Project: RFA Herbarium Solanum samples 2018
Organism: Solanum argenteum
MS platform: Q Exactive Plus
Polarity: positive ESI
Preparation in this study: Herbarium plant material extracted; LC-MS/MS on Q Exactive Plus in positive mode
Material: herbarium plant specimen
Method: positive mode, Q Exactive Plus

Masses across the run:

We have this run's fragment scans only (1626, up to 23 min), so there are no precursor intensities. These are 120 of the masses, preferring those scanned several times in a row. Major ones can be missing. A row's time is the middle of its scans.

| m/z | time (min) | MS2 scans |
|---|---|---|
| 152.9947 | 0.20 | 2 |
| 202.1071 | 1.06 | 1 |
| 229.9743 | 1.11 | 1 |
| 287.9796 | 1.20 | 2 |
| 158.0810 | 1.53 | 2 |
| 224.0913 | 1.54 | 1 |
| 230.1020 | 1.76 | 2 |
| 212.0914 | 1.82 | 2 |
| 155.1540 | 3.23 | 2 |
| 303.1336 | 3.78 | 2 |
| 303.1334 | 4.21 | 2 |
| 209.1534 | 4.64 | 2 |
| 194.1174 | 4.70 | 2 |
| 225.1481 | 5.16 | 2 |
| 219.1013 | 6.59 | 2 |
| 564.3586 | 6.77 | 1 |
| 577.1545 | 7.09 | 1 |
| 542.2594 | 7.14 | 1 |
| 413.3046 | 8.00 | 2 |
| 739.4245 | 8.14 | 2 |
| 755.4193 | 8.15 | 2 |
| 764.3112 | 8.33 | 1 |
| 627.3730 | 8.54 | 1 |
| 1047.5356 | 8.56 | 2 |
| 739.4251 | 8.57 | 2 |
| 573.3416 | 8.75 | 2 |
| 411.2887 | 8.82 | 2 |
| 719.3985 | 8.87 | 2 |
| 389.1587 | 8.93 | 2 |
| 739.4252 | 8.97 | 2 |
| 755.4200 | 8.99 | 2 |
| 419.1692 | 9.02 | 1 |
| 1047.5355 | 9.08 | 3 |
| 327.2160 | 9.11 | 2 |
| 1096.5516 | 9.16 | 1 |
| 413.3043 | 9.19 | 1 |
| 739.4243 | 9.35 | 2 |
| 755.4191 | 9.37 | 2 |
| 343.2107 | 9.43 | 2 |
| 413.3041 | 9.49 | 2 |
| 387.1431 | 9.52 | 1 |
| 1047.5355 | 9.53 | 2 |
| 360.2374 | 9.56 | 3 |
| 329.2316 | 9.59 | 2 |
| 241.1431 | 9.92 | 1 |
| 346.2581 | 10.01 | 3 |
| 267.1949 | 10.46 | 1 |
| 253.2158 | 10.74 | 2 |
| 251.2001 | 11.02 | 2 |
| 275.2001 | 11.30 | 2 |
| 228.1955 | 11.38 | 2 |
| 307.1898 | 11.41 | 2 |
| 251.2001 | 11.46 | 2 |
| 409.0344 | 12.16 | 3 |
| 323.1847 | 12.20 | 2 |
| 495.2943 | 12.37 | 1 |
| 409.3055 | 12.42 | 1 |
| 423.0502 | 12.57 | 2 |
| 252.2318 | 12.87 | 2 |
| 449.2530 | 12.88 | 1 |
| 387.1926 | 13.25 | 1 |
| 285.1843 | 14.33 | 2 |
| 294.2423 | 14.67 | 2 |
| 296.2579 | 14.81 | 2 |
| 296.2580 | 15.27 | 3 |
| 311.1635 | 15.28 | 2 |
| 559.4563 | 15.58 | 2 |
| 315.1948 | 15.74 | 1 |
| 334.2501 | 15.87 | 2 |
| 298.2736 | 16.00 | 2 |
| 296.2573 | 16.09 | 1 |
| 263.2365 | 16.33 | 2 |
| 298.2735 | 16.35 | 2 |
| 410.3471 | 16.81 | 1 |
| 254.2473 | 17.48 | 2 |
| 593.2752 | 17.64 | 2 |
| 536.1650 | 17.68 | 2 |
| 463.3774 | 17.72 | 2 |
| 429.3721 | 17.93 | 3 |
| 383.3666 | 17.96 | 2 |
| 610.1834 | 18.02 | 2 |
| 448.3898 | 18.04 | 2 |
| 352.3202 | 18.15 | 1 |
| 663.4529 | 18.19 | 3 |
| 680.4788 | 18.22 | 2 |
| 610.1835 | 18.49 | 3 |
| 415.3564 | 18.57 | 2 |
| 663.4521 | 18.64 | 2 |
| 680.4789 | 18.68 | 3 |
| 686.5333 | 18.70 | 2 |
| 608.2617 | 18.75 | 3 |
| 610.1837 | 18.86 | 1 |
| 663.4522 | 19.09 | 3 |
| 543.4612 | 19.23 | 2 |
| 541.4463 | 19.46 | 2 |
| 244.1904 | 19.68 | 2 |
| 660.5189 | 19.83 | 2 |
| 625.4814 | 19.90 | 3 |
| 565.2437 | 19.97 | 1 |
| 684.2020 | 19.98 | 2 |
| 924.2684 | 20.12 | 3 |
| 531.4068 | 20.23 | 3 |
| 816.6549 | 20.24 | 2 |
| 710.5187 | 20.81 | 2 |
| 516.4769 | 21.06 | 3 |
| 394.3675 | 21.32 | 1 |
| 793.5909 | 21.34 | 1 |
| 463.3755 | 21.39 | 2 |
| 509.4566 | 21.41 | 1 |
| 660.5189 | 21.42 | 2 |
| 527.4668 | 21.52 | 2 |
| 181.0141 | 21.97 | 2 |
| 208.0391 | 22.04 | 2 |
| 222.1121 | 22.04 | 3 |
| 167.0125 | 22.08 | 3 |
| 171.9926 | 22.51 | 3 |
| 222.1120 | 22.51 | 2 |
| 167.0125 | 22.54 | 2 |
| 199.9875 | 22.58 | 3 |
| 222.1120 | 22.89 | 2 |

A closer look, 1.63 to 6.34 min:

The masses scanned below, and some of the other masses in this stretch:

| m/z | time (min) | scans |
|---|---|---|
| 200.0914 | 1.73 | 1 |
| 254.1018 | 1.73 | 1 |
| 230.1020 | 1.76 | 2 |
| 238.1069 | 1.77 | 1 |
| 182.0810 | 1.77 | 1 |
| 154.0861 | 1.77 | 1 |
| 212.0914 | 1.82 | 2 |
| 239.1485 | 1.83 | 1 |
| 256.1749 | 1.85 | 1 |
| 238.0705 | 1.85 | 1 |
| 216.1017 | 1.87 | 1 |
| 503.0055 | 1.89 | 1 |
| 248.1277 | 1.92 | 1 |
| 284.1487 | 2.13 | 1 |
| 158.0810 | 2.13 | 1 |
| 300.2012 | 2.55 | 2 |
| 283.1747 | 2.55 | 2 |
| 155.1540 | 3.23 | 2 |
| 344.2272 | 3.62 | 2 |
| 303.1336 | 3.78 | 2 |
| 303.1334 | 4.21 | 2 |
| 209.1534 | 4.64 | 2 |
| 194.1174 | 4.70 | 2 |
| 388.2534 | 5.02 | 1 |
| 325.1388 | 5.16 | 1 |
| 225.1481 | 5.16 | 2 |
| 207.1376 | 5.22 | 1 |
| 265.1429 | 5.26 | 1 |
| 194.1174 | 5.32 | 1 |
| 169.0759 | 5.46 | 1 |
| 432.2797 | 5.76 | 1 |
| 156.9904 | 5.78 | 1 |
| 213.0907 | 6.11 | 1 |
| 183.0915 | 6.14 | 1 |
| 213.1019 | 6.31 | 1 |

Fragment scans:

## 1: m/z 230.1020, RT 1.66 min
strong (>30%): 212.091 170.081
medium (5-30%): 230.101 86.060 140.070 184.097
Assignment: Ion formula C10H16NO5+; adduct and structure open. Confidence 1.00.
Annotated peaks: m/z 86.060 C4H8NO+ loss of C6H8O4; m/z 140.070 C7H10NO2+ loss of C3H6O3; m/z 170.081 C8H12NO3+ loss of C2H4O2; m/z 184.097 C9H14NO3+ loss of CH2O2; m/z 212.091 C10H14NO4+ loss of H2O; m/z 230.101 C10H16NO5+ precursor

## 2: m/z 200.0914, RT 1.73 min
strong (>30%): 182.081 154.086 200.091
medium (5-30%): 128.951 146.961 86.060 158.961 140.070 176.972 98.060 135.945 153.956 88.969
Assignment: Ion formula C9H14NO4+; adduct and structure open. Confidence 0.96.
Annotated peaks: m/z 86.060 C4H8NO+ loss of C5H6O3; m/z 98.060 C5H8NO+ loss of C4H6O3; m/z 140.070 C7H10NO2+ loss of C2H4O2; m/z 154.086 C8H12NO2+ loss of CH2O2; m/z 182.081 C9H12NO3+ loss of H2O; m/z 200.091 C9H14NO4+ precursor

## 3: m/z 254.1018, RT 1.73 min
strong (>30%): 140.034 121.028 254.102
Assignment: C12H16NO5+; most likely C12H15NO5 as [M+H]+. No structure assigned. Confidence 0.75.
Annotated peaks: m/z 121.028 C7H5O2+ loss of C5H11NO3; m/z 140.034 C6H6NO3+ loss of C6H10O2; m/z 254.102 C12H16NO5+ precursor
Ranked candidates for C12H15NO5 [M+H]+: O=C(O)CCCCCOC(=O)c1cccnc1O (in silico) 4%; CC(C)CC(OC(=O)c1cccnc1O)C(=O)O (in silico) 4%; CC(CCCC(=O)O)OC(=O)c1cccnc1O (in silico) 3%; something else 89%

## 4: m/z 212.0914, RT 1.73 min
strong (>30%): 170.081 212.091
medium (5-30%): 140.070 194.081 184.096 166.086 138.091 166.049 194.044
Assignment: Ion formula C10H14NO4+; adduct and structure open. Confidence 0.99.
Annotated peaks: m/z 138.091 C8H12NO+ loss of C2H2O3; m/z 140.070 C7H10NO2+ loss of C3H4O2; m/z 166.049 C8H8NO3+ loss of C2H6O; m/z 166.086 C9H12NO2+ loss of CH2O2; m/z 170.081 C8H12NO3+ loss of C2H2O; m/z 184.096 C9H14NO3+ loss of CO; m/z 194.081 C10H12NO3+ loss of H2O; m/z 212.091 C10H14NO4+ precursor

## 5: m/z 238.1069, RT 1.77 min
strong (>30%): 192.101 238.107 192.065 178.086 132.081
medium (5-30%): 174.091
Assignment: C12H16NO4+; most likely C12H15NO4 as [M+H]+. No structure assigned. Confidence 0.97. Class: Carboxylic acids and derivatives.
Annotated peaks: m/z 132.081 C9H10N+ loss of C3H6O4; m/z 174.091 C11H12NO+ loss of CH2O2 + H2O; m/z 178.086 C10H12NO2+ loss of C2H4O2; m/z 192.065 C10H10NO3+ loss of C2H6O; m/z 192.101 C11H14NO2+ loss of CH2O2; m/z 238.107 C12H16NO4+ precursor
Ranked candidates for C12H15NO4 [M+H]+: 2-(2-carboxyethylamino)-3-phenylpropanoic acid, O=C(O)CCNC(Cc1ccccc1)C(=O)O (in silico) 22%; something else 78%

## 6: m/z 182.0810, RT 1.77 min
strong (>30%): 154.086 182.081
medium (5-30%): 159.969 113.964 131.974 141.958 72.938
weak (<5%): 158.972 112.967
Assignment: Ion formula probably C9H12NO3+. Confidence 0.87.
Annotated peaks: m/z 154.086 C8H12NO2+ loss of CO; m/z 182.081 C9H12NO3+ precursor

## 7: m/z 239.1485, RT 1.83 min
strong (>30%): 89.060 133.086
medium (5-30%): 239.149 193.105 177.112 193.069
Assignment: Ion formula C10H23O6+; adduct and structure open. Confidence 1.00. Class: Organooxygen compounds.
Annotated peaks: m/z 89.060 C4H9O2+ loss of C6H14O4; m/z 133.086 C6H13O3+ loss of C4H10O3; m/z 177.112 C8H17O4+ loss of C2H6O2; m/z 239.149 C10H23O6+ precursor

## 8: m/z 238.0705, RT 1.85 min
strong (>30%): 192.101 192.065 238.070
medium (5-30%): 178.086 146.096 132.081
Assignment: C11H12NO5+; most likely C11H11NO5 as [M+H]+. No structure assigned.

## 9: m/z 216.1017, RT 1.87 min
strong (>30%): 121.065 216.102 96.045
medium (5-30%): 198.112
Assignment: Ion formula probably C13H14NO2+. Confidence 0.88.
Annotated peaks: m/z 96.045 C5H6NO+ loss of C8H8O; m/z 121.065 C8H9O+ loss of C5H5NO; m/z 216.102 C13H14NO2+ precursor

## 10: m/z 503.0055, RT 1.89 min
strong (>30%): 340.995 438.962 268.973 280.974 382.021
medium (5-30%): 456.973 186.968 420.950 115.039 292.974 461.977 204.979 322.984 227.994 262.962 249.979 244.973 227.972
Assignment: Likely inorganic or metal-containing ion. Confidence 0.65.

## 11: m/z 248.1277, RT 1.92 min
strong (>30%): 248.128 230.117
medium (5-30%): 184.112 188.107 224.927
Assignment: C14H18NO3+; most likely C14H17NO3 as [M+H]+. No structure assigned. Confidence 0.90.
Annotated peaks: m/z 184.112 C13H14N+ loss of CH2O2 + H2O; m/z 188.107 C12H14NO+ loss of C2H4O2; m/z 230.117 C14H16NO2+ loss of H2O; m/z 248.128 C14H18NO3+ precursor

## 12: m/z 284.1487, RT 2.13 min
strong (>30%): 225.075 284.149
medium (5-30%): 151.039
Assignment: Ion formula probably C14H22NO5+. Confidence 0.76.
Annotated peaks: m/z 151.039 C8H7O3+ loss of C6H15NO2; m/z 225.075 C11H13O5+ loss of C3H9N; m/z 284.149 C14H22NO5+ precursor

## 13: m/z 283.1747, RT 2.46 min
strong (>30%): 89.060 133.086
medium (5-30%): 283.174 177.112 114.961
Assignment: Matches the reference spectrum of Hexaethylene glycol. Formula C12H26O7, ion [M+H]+, structure OCCOCCOCCOCCOCCOCCO.
Annotated peaks: m/z 89.060 C4H9O2+ (piece *CCOCCO); m/z 133.086 C6H13O3+ (piece *CCOCCOCCO); m/z 177.112 C8H17O4+ (piece *CCOCCOCCOCCO); m/z 283.174 C12H27O7+ precursor

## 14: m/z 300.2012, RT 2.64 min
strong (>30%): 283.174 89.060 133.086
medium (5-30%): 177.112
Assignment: [M+NH4]+ of C12H26O7: Hexaethylene glycol, OCCOCCOCCOCCOCCOCCO. Confidence 0.93.
Annotated peaks: m/z 89.060 C4H9O2+ (piece *CCOCCO); m/z 133.086 C6H13O3+ (piece *CCOCCOCCO); m/z 283.174 C12H27O7+ loss of NH3
Ranked candidates for C12H26O7 [M+NH4]+: Hexaethylene glycol, OCCOCCOCCOCCOCCOCCO 93%; something else 7%

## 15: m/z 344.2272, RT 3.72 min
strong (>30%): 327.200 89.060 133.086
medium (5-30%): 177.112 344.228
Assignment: [M+NH4]+ of C14H30O8: heptaethylene glycol, OCCOCCOCCOCCOCCOCCOCCO. Confidence 0.94. Class: Organooxygen compounds.
Annotated peaks: m/z 89.060 C4H9O2+ (piece *CCOCCO); m/z 133.086 C6H13O3+ (piece *CCOCCOCCO); m/z 177.112 C8H17O4+ (piece *CCOCCOCCOCCO); m/z 327.200 C14H31O8+ loss of NH3; m/z 344.228 C14H34NO8+ precursor
Ranked candidates for C14H30O8 [M+NH4]+: heptaethylene glycol, OCCOCCOCCOCCOCCOCCOCCO 94%; something else 6%

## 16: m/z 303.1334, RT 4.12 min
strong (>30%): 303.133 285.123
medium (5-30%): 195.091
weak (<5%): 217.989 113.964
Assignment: Ion formula C16H19N2O4+; adduct and structure open. Confidence 0.99.
Annotated peaks: m/z 195.091 C13H11N2+ loss of C3H8O4; m/z 285.123 C16H17N2O3+ loss of H2O; m/z 303.133 C16H19N2O4+ precursor
Ranked candidates for C16H18N2O4 [M+H]+: Aspergillspin B, OCC(O)C(O)CC(O)c1nccc2c1[nH]c1ccccc12 39%; something else 61%

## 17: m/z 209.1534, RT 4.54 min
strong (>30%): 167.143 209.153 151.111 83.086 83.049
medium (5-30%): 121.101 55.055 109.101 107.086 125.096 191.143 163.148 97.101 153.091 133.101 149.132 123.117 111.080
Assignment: Ion formula C13H21O2+; adduct and structure open. Confidence 1.00.
Annotated peaks: m/z 55.055 C4H7+ loss of C9H14O2; m/z 83.049 C5H7O+ loss of C8H14O; m/z 83.086 C6H11+ loss of C7H10O2; m/z 97.101 C7H13+ loss of C6H8O2; m/z 107.086 C8H11+ loss of C5H10O2; m/z 109.101 C8H13+ loss of C5H8O2; m/z 111.080 C7H11O+ loss of C6H10O; m/z 121.101 C9H13+ loss of C4H8O2; m/z 123.117 C9H15+ loss of C4H6O2; m/z 125.096 C8H13O+ loss of C5H8O; m/z 133.101 C10H13+ loss of C3H8O2; m/z 149.132 C11H17+ loss of C2H4O2; m/z 151.111 C10H15O+ loss of C3H6O; m/z 153.091 C9H13O2+ loss of C4H8; m/z 163.148 C12H19+ loss of CH2O2; m/z 167.143 C11H19O+ loss of C2H2O; m/z 191.143 C13H19O+ loss of H2O; m/z 209.153 C13H21O2+ precursor

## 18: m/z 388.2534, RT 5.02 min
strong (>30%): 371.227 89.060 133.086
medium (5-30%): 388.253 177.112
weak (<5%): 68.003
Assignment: [M+NH4]+ of C16H34O9: Octaethylene glycol, OCCOCCOCCOCCOCCOCCOCCOCCO. Confidence 0.92. Class: Organooxygen compounds.
Annotated peaks: m/z 89.060 C4H9O2+ (piece *CCOCCO); m/z 133.086 C6H13O3+ (piece *CCOCCOCCO); m/z 177.112 C8H17O4+ (piece *CCOCCOCCOCCO); m/z 371.227 C16H35O9+ loss of NH3; m/z 388.253 C16H38NO9+ precursor
Ranked candidates for C16H34O9 [M+NH4]+: Octaethylene glycol, OCCOCCOCCOCCOCCOCCOCCOCCO 92%; something else 8%

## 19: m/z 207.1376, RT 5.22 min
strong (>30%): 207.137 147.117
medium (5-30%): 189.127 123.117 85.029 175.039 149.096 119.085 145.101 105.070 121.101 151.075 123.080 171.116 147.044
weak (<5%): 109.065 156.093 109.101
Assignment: Ion formula C13H19O2+; adduct and structure open. Confidence 1.00.
Annotated peaks: m/z 85.029 C4H5O2+ loss of C9H14; m/z 105.070 C8H9+ loss of C5H10O2; m/z 109.065 C7H9O+ loss of C6H10O; m/z 109.101 C8H13+ loss of C5H6O2; m/z 119.085 C9H11+ loss of C4H8O2; m/z 121.101 C9H13+ loss of C4H6O2; m/z 123.080 C8H11O+ loss of C5H8O; m/z 123.117 C9H15+ loss of C4H4O2; m/z 145.101 C11H13+ loss of C2H6O2; m/z 147.117 C11H15+ loss of C2H4O2; m/z 149.096 C10H13O+ loss of C3H6O; m/z 151.075 C9H11O2+ loss of C4H8; m/z 156.093 C12H12+•; m/z 171.116 C13H15+ loss of 2 H2O; m/z 189.127 C13H17O+ loss of H2O; m/z 207.137 C13H19O2+ precursor

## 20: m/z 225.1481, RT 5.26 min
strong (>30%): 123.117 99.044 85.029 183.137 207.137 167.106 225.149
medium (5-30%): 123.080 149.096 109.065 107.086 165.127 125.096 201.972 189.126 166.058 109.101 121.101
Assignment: Ion formula C13H21O3+; adduct and structure open. Confidence 1.00.
Annotated peaks: m/z 85.029 C4H5O2+ loss of C9H16O; m/z 99.044 C5H7O2+ loss of C8H14O; m/z 107.086 C8H11+ loss of C5H10O3; m/z 109.065 C7H9O+ loss of C6H12O2; m/z 109.101 C8H13+ loss of C5H8O3; m/z 121.101 C9H13+ loss of C4H8O3; m/z 123.080 C8H11O+ loss of C5H10O2; m/z 123.117 C9H15+ loss of C4H6O3; m/z 125.096 C8H13O+ loss of C5H8O2; m/z 149.096 C10H13O+ loss of C3H8O2; m/z 165.127 C11H17O+ loss of C2H4O2; m/z 167.106 C10H15O2+ loss of C3H6O; m/z 183.137 C11H19O2+ loss of C2H2O; m/z 189.126 C13H17O+ loss of 2 H2O; m/z 207.137 C13H19O2+ loss of H2O; m/z 225.149 C13H21O3+ precursor

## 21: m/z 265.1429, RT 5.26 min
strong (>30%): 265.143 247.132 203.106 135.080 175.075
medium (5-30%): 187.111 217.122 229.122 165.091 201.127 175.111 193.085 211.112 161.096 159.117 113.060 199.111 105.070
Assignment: Ion formula C15H21O4+; adduct and structure open. Confidence 1.00.
Annotated peaks: m/z 105.070 C8H9+ loss of C7H12O4; m/z 113.060 C6H9O2+ loss of C9H12O2; m/z 135.080 C9H11O+ loss of C6H10O3; m/z 159.117 C12H15+ loss of C3H6O4; m/z 161.096 C11H13O+ loss of C4H8O3; m/z 165.091 C10H13O2+ loss of C5H8O2; m/z 175.075 C11H11O2+ loss of C4H10O2; m/z 175.111 C12H15O+ loss of C3H6O3; m/z 187.111 C13H15O+ loss of C2H6O3; m/z 193.085 C11H13O3+ loss of C4H8O; m/z 199.111 C14H15O+; m/z 201.127 C14H17O+ loss of CH2O2 + H2O; m/z 203.106 C13H15O2+ loss of C2H6O2; m/z 211.112 C15H15O+ loss of 3 H2O; m/z 217.122 C14H17O2+ loss of CH4O2; m/z 229.122 C15H17O2+ loss of 2 H2O; m/z 247.132 C15H19O3+ loss of H2O; m/z 265.143 C15H21O4+ precursor

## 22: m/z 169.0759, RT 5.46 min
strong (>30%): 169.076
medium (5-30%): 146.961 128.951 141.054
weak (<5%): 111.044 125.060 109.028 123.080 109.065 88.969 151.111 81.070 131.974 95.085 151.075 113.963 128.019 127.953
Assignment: Fragments with one fitting formula: 95.085 C7H11+. Formula: undetermined. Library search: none.

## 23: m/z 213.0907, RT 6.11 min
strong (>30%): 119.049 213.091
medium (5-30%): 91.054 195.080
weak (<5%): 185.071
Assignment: Ion formula C14H13O2+; adduct and structure open. Confidence 1.00.
Annotated peaks: m/z 91.054 C7H7+ loss of C7H6O2; m/z 119.049 C8H7O+ loss of C6H6O; m/z 195.080 C14H11O+ loss of H2O; m/z 213.091 C14H13O2+ precursor

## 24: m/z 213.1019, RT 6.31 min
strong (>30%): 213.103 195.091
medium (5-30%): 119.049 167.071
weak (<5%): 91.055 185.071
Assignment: C13H13N2O+; most likely C13H12N2O as [M+H]+. No structure assigned. Confidence 0.91.
Annotated peaks: m/z 91.055 C7H7+ loss of C6H6N2O; m/z 119.049 C8H7O+ loss of C5H6N2; m/z 185.071 C11H9N2O+ loss of C2H4; m/z 195.091 C13H11N2+ loss of H2O; m/z 213.103 C13H13N2O+ precursor

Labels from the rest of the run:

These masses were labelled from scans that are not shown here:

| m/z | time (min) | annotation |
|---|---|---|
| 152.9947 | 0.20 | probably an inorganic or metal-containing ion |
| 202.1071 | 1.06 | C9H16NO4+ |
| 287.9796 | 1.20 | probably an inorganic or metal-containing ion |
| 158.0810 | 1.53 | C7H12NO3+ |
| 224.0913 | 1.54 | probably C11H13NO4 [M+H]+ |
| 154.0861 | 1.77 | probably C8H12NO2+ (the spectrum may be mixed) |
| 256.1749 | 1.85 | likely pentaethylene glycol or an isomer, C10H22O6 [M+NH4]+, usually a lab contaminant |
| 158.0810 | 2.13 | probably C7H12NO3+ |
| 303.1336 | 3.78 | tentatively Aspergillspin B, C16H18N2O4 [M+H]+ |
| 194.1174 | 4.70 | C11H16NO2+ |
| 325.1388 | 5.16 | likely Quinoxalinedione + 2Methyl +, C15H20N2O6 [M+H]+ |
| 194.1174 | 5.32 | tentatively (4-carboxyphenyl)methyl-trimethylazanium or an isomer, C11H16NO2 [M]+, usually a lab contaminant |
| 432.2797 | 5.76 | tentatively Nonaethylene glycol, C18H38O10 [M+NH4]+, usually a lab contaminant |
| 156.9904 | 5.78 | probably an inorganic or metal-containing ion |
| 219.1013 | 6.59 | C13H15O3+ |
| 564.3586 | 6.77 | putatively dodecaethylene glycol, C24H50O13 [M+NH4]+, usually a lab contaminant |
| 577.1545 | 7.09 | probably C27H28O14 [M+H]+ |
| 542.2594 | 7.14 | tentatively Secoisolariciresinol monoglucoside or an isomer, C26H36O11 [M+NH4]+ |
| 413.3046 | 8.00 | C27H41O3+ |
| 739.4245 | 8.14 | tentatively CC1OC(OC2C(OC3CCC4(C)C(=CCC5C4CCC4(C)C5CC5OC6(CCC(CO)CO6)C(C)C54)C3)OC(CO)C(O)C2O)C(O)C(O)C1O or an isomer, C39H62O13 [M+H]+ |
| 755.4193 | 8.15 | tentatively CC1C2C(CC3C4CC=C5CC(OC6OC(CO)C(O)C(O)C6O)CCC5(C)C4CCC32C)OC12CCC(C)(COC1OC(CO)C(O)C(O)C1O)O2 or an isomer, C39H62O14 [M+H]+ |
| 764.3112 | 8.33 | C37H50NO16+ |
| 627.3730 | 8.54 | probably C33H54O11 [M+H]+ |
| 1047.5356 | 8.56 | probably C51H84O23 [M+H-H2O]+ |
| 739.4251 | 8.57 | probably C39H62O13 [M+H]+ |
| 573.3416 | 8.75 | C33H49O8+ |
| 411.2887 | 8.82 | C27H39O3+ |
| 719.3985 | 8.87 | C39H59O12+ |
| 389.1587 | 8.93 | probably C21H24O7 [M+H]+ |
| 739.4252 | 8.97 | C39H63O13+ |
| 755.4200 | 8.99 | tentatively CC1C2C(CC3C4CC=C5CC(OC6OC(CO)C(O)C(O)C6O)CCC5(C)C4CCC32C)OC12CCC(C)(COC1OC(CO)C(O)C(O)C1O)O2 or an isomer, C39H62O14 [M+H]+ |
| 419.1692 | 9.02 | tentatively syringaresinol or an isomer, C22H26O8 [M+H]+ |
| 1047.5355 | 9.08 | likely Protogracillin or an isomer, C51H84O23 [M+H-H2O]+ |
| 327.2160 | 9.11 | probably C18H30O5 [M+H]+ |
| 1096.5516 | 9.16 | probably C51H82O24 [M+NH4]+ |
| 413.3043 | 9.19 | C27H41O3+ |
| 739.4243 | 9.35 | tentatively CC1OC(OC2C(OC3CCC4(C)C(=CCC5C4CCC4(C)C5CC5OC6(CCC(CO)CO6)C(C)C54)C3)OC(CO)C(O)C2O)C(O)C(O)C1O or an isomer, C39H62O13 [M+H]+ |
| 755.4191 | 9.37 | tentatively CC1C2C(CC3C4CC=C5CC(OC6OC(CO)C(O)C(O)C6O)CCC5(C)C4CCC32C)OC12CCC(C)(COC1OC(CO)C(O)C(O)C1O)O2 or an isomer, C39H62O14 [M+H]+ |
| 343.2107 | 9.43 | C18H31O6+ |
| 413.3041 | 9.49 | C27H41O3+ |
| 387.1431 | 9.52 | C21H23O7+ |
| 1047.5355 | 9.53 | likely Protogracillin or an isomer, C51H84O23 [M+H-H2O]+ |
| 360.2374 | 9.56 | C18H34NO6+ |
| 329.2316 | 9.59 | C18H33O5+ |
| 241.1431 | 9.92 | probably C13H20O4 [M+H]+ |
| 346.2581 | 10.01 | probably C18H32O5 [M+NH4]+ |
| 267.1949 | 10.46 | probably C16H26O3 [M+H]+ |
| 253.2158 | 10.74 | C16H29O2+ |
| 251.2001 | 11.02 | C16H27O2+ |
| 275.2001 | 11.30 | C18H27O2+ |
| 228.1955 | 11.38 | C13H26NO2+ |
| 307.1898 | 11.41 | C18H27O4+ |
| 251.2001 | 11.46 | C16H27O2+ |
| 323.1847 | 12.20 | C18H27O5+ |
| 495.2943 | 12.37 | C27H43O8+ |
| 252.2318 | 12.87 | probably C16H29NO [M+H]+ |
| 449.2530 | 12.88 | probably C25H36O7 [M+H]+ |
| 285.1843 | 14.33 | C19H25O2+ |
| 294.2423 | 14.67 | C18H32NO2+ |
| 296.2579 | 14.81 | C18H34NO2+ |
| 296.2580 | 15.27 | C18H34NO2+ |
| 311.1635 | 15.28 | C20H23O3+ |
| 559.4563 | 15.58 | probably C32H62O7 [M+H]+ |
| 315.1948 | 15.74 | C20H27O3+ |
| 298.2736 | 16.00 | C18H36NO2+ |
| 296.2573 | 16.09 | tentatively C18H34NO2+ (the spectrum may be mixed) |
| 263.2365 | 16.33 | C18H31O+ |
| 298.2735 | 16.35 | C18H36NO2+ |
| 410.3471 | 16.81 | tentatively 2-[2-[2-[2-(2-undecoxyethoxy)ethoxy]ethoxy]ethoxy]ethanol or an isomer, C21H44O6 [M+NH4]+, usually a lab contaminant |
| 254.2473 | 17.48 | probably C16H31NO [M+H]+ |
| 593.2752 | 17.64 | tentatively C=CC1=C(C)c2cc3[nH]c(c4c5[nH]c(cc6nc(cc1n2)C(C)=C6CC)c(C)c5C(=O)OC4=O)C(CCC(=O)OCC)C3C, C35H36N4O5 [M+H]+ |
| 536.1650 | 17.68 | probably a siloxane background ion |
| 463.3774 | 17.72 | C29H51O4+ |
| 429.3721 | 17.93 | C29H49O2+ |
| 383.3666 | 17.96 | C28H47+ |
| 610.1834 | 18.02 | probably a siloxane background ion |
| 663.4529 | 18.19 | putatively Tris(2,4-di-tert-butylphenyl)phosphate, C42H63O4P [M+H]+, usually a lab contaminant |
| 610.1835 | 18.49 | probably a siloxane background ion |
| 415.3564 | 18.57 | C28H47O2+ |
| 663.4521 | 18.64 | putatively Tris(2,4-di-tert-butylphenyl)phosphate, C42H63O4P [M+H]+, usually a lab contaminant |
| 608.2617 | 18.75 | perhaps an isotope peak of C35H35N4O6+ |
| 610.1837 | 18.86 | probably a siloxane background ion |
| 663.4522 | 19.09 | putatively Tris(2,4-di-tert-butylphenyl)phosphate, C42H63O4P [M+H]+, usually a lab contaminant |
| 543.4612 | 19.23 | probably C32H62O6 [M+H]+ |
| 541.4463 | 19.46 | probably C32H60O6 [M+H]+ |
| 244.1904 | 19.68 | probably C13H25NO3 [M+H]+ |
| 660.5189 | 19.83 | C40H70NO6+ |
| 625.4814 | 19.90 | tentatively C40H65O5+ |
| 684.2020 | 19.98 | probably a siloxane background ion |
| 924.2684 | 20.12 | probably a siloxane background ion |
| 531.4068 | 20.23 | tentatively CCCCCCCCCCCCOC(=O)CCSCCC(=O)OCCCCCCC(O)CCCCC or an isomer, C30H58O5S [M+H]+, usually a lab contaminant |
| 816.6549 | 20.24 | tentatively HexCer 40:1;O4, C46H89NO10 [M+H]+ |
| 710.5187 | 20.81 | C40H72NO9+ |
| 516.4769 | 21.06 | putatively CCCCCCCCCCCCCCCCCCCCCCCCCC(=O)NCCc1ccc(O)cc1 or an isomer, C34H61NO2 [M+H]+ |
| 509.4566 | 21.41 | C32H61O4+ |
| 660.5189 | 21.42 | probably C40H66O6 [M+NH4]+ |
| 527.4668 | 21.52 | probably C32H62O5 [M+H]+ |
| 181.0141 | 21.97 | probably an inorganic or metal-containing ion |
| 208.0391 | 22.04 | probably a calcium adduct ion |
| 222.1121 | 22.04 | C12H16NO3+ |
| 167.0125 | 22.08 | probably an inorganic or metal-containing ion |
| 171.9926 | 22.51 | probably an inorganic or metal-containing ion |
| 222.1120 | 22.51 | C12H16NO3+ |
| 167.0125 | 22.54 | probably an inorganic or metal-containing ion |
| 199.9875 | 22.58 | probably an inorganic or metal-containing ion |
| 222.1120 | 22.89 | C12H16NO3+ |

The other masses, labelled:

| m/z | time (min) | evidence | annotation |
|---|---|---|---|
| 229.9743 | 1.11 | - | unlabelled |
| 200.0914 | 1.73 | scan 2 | C9H14NO4+ |
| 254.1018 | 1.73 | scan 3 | probably C12H15NO5 [M+H]+ |
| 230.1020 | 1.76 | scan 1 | C10H16NO5+ |
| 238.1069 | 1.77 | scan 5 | probably C12H15NO4 [M+H]+ |
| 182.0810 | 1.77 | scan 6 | tentatively C9H12NO3+ |
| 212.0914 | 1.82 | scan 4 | C10H14NO4+ |
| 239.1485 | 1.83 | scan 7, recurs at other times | C10H23O6+ (perhaps background, or a peak's tail) |
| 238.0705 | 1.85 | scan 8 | probably C11H11NO5 [M+H]+ |
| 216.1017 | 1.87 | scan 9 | tentatively C13H14NO2+ |
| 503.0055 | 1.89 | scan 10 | probably an inorganic or metal-containing ion |
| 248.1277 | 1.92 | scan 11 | probably C14H17NO3 [M+H]+ |
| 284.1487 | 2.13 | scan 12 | tentatively C14H22NO5+ |
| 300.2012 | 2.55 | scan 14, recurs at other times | Hexaethylene glycol, C12H26O7 [M+NH4]+, usually a lab contaminant (perhaps background, or a peak's tail) |
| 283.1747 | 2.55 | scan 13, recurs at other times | putatively Hexaethylene glycol, C12H26O7 [M+H]+, usually a lab contaminant (perhaps background, or a peak's tail) |
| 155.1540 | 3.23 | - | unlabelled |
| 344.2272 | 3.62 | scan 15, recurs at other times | heptaethylene glycol, C14H30O8 [M+NH4]+, usually a lab contaminant (perhaps background, or a peak's tail) |
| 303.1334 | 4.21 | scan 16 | C16H19N2O4+ |
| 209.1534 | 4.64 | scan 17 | C13H21O2+ |
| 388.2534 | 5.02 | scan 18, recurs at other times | Octaethylene glycol, C16H34O9 [M+NH4]+, usually a lab contaminant (perhaps background, or a peak's tail) |
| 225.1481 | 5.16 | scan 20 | C13H21O3+ |
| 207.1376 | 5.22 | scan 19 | C13H19O2+ |
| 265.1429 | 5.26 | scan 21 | C15H21O4+ |
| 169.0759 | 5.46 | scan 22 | unlabelled |
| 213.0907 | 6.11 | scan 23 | C14H13O2+ |
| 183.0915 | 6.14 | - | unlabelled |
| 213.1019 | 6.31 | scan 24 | probably C13H12N2O [M+H]+ |
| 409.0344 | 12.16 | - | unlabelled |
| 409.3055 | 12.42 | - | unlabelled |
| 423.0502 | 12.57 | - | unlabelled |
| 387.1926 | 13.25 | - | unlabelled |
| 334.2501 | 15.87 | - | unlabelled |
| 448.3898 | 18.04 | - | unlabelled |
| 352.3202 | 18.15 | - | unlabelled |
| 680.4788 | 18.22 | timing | probably [M+NH4]+ of the molecule that gives 663.4529 (putatively Tris(2,4-di-tert-butylphenyl)phosphate), usually a lab contaminant |
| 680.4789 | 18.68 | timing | probably [M+NH4]+ of the molecule that gives 663.4521 (putatively Tris(2,4-di-tert-butylphenyl)phosphate), usually a lab contaminant |
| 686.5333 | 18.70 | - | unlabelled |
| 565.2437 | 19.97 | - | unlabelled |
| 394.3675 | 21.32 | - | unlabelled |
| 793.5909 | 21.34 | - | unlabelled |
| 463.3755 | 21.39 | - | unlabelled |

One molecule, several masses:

- At 18.19 min, 2 masses probably come from one molecule, putatively Tris(2,4-di-tert-butylphenyl)phosphate (C42H63O4P), usually a lab contaminant: 663.4529 [M+H]+ and 680.4788 [M+NH4]+.
- At 18.64 min, 2 masses probably come from one molecule, putatively Tris(2,4-di-tert-butylphenyl)phosphate (C42H63O4P), usually a lab contaminant: 663.4521 [M+H]+ and 680.4789 [M+NH4]+.